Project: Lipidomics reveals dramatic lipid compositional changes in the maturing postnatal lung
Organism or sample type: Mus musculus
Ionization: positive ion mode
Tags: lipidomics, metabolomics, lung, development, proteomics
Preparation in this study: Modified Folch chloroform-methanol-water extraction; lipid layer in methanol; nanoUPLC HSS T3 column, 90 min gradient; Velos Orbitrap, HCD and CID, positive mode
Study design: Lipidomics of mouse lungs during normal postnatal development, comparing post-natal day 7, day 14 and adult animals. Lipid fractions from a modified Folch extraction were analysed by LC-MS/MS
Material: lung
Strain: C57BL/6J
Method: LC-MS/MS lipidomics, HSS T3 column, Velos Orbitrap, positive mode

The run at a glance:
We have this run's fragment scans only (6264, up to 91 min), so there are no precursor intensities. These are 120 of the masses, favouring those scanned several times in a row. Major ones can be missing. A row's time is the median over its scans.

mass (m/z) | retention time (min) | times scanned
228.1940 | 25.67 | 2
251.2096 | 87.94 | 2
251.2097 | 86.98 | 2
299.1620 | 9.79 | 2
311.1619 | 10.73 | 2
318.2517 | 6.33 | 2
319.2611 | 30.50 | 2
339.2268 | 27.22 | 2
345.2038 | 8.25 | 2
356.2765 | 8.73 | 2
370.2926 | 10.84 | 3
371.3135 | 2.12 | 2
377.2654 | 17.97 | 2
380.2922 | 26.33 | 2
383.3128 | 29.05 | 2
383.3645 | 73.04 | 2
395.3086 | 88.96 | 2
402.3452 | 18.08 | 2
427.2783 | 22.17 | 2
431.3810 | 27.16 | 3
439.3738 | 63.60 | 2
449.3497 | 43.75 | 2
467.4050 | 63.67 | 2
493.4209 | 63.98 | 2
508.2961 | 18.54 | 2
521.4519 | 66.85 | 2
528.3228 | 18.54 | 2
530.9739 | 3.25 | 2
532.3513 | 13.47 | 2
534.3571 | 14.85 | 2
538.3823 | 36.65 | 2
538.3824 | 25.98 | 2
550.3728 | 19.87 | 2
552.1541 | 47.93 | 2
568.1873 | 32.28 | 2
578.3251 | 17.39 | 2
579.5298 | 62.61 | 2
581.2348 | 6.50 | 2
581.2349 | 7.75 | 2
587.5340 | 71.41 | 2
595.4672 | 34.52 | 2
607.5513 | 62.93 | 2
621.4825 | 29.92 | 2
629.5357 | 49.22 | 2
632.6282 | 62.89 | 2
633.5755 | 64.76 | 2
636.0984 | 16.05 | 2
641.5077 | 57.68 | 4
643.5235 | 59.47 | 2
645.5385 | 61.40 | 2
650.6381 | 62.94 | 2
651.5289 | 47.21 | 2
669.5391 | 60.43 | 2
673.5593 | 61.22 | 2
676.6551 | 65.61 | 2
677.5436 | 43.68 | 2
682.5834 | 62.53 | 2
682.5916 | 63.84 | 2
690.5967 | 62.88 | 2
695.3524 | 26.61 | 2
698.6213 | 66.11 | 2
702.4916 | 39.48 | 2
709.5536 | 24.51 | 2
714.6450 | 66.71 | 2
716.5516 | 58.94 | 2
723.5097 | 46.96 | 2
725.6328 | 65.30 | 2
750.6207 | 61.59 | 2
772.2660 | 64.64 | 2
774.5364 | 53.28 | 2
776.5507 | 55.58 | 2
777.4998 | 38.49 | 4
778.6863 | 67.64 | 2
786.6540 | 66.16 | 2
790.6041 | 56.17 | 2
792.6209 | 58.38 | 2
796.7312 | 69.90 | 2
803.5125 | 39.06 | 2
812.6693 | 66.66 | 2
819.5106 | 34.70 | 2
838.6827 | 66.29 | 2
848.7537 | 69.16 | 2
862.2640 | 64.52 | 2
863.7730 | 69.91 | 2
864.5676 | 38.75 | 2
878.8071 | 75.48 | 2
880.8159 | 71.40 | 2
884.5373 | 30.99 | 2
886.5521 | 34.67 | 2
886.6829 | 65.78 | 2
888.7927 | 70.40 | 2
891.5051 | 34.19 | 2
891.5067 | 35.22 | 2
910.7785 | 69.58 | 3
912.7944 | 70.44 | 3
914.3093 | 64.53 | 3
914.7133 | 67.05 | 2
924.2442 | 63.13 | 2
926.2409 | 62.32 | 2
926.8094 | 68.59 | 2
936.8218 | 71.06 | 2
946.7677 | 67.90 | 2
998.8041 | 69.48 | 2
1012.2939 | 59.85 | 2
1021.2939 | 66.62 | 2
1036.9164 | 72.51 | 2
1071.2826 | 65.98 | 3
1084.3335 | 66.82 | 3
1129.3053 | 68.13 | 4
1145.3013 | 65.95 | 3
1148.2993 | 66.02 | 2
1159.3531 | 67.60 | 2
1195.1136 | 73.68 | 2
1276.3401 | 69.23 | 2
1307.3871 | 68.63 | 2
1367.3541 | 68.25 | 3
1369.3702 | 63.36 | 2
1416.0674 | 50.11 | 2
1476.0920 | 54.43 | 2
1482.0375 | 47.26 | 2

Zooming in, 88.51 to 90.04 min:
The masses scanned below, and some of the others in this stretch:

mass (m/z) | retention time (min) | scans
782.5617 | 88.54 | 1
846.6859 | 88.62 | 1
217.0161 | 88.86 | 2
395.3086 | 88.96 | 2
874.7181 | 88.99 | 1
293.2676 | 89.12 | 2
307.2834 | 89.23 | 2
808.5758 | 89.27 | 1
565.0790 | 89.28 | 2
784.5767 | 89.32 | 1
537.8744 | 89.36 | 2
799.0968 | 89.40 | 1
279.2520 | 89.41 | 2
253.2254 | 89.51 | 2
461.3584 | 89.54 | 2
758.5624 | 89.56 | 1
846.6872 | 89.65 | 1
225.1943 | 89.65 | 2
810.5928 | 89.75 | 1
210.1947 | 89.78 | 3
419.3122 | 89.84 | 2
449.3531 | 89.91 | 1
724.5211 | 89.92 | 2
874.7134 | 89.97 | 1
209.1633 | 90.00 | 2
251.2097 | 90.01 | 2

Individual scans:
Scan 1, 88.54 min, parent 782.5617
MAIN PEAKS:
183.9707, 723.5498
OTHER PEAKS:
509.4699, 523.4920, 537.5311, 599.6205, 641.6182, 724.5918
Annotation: A weak lead: PC 34:1, C42H82NO8P, [M+Na]+. This scan alone may not settle the call.

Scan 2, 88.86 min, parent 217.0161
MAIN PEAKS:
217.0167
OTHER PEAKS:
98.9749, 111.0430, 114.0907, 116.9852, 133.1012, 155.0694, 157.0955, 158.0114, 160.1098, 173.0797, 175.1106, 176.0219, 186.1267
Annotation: No confident match or formula.

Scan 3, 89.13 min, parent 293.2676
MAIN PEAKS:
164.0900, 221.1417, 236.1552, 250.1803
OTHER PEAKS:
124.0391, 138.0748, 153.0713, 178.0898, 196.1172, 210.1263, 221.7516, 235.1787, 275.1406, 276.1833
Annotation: Composition C17H33N4+; not identified further. This scan alone may not settle the call. Some main peaks are unassigned, so the spectrum may be mixed.

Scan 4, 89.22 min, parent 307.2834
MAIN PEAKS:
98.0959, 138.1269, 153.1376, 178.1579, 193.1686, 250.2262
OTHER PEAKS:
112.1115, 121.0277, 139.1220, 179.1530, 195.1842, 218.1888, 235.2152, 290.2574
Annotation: Assigned ions: 250.2262 C15H28N3+, 193.1686 C12H21N2+, 178.1579 C12H20N+, 153.1376 C9H17N2+, 138.1269 C9H16N+, 98.0959 C6H12N+. C18H35N4+; most likely C18H34N4 as [M+H]+. No structure assigned.
Structure candidates for C18H34N4 [M+H]+, most likely first: 0.22 CC1(C)CC(=NN=C2CC(C)(C)NC(C)(C)C2)CC(C)(C)N1; 0.09 CCC1CC(=NN=C2CC(C)(C)NC(C)(C)C2)CC(C)(C)N1; 0.69 something else

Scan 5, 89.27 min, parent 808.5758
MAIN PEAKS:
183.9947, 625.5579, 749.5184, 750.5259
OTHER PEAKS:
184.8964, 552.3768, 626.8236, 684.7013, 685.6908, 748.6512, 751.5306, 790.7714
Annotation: Tentative composition C44H84NNaO8P+. Another ion of the same compound would help confirm this. Some main peaks are unassigned, so the spectrum may be mixed.

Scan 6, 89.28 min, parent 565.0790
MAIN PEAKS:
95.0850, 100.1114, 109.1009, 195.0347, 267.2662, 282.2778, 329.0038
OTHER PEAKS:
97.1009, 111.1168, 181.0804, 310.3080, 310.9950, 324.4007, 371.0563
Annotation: By mass alone: 111.1168 C8H15+, 109.1009 C8H13+, 100.1114 C6H14N+, 97.1009 C7H13+, 95.0850 C7H11+.

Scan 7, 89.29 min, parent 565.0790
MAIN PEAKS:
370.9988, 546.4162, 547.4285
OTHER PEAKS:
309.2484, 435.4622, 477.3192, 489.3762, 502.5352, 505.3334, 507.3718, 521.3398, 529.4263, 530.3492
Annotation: Tentatively dTDP-D-glucose, Cc1cn(C2CC(O)C(COP(=O)(O)OP(=O)(O)OC3OC(CO)C(O)C(O)C3O)O2)c(=O)[nH]c1=O or a related isomer (C16H26N2O16P2, [M+H]+).

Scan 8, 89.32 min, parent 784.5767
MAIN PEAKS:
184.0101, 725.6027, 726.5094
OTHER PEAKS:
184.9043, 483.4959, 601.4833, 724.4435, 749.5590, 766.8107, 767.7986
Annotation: Tentative composition C42H84NNaO8P+. Another ion of the same compound would help confirm this.

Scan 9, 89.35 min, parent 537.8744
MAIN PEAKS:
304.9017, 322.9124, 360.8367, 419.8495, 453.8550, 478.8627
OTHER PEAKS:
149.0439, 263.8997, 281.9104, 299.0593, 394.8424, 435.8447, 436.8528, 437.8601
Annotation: Reads as inorganic or metal-containing ion.

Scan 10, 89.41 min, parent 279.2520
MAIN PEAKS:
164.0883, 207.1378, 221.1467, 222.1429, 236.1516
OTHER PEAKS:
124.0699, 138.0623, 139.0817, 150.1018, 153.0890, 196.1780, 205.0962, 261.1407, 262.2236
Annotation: Tentative composition C16H31N4+. This scan alone may not settle the call. Some main peaks are unassigned, so the spectrum may be mixed.

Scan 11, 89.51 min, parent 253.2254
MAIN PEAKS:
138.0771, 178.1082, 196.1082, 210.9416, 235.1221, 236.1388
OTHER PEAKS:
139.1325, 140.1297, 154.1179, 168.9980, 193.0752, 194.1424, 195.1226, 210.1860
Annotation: Composition C15H29N2O+; not identified further. This scan alone may not settle the call. Some main peaks are unassigned, so the spectrum may be mixed.

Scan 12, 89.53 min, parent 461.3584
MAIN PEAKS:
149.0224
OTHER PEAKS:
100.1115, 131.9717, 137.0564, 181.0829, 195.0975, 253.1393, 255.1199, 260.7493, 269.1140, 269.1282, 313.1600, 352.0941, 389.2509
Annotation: C29H49O4+; most likely C29H48O4 as [M+H]+. No structure assigned.
Structure candidates for C29H48O4 [M+H]+, most likely first: 0.20 1-O-decyl 2-O-undecyl benzene-1,2-dicarboxylate, CCCCCCCCCCCOC(=O)c1ccccc1C(=O)OCCCCCCCCCC; 0.07 2-henicosoxycarbonylbenzoic acid, CCCCCCCCCCCCCCCCCCCCCOC(=O)c1ccccc1C(=O)O; 0.73 something else

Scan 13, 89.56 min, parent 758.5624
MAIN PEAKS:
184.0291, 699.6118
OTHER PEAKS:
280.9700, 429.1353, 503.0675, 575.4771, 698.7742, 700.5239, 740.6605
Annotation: A weak lead: PC 34:2, C42H80NO8P, [M+H]+.

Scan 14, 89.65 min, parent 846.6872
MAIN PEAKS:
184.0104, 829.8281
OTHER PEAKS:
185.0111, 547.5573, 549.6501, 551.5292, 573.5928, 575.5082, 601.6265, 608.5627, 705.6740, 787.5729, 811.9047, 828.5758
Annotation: Assigned product ions: 601.6265 C42H81O+, 573.5928 C40H77O+. Tentative composition C48H97NO8P+.

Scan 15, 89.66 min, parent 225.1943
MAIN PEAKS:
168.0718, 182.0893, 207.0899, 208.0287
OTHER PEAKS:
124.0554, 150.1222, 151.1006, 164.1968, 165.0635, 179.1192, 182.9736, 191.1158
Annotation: Tentative composition C13H25N2O+. Some main peaks are unassigned, so the spectrum may be mixed.

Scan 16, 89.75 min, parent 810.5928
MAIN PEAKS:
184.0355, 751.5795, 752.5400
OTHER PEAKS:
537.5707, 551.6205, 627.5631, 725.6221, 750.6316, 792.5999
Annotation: Probably PC 38:4, C46H84NO8P, as [M+H]+.

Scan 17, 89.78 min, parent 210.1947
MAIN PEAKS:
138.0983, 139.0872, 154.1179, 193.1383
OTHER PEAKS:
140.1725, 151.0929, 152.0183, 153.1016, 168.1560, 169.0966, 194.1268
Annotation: Composition C12H24N3+; not identified further. This scan alone may not settle the call. Some main peaks are unassigned, so the spectrum may be mixed.

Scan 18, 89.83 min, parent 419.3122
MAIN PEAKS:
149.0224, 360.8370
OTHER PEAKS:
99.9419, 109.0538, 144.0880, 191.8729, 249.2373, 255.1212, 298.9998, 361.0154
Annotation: C26H43O4+; most likely C26H42O4 as [M+H]+. No structure assigned.

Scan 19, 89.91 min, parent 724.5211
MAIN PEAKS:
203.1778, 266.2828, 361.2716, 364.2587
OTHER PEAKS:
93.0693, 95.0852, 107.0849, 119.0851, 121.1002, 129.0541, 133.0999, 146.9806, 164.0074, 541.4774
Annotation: Fragments: 364.2587 C18H39NO4P+, 361.2716 C23H37O3+. A weak lead: PE O-36:5, C41H74NO7P, [M+H]+.

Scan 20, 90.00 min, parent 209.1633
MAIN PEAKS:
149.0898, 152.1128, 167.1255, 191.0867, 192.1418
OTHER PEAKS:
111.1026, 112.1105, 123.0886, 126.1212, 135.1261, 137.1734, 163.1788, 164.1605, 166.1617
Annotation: Composition C12H21N2O+; not identified further. This scan alone may not settle the call. Some main peaks are unassigned, so the spectrum may be mixed.

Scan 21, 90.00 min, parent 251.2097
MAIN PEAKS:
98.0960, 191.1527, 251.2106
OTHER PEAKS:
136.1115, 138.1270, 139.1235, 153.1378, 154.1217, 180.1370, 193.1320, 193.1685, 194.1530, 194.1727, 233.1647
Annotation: Level 4: C15H26N2O | [M+H]+.

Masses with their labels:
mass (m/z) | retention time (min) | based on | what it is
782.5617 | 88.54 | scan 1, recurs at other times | tentatively PC 34:1, C42H82NO8P [M+Na]+ (perhaps background, or a peak's tail)
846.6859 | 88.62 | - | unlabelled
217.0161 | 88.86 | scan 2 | unlabelled
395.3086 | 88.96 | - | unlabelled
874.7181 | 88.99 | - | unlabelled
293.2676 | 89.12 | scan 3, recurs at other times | probably C17H33N4+ (the spectrum may be mixed) (perhaps background, or a peak's tail)
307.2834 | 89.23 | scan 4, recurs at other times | probably C18H34N4 [M+H]+ (perhaps background, or a peak's tail)
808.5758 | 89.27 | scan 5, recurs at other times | tentatively C44H84NNaO8P+ (the spectrum may be mixed) (perhaps background, or a peak's tail)
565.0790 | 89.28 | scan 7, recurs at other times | tentatively dTDP-D-glucose or an isomer, C16H26N2O16P2 [M+H]+ (perhaps background, or a peak's tail)
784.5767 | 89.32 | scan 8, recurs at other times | tentatively C42H84NNaO8P+ (perhaps background, or a peak's tail)
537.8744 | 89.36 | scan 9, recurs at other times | probably an inorganic or metal-containing ion (perhaps background, or a peak's tail)
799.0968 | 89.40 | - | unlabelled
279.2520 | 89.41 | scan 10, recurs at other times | tentatively C16H31N4+ (the spectrum may be mixed) (perhaps background, or a peak's tail)
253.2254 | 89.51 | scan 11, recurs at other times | probably C15H29N2O+ (the spectrum may be mixed) (perhaps background, or a peak's tail)
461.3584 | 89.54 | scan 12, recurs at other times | probably C29H48O4 [M+H]+ (perhaps background, or a peak's tail)
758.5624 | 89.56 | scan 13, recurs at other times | tentatively PC 34:2, C42H80NO8P [M+H]+ (perhaps background, or a peak's tail)
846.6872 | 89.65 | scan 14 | tentatively C48H97NO8P+
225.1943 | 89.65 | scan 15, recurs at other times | tentatively C13H25N2O+ (the spectrum may be mixed) (perhaps background, or a peak's tail)
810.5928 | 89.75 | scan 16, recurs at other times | likely PC 38:4, C46H84NO8P [M+H]+ (perhaps background, or a peak's tail)
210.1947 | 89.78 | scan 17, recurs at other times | probably C12H24N3+ (the spectrum may be mixed) (perhaps background, or a peak's tail)
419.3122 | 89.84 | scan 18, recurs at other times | probably C26H42O4 [M+H]+ (perhaps background, or a peak's tail)
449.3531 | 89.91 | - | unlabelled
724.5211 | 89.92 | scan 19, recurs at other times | tentatively PE O-36:5, C41H74NO7P [M+H]+ (perhaps background, or a peak's tail)
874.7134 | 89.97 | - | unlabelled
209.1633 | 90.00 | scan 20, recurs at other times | probably C12H21N2O+ (the spectrum may be mixed) (perhaps background, or a peak's tail)
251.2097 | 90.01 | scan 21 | probably C15H26N2O [M+H]+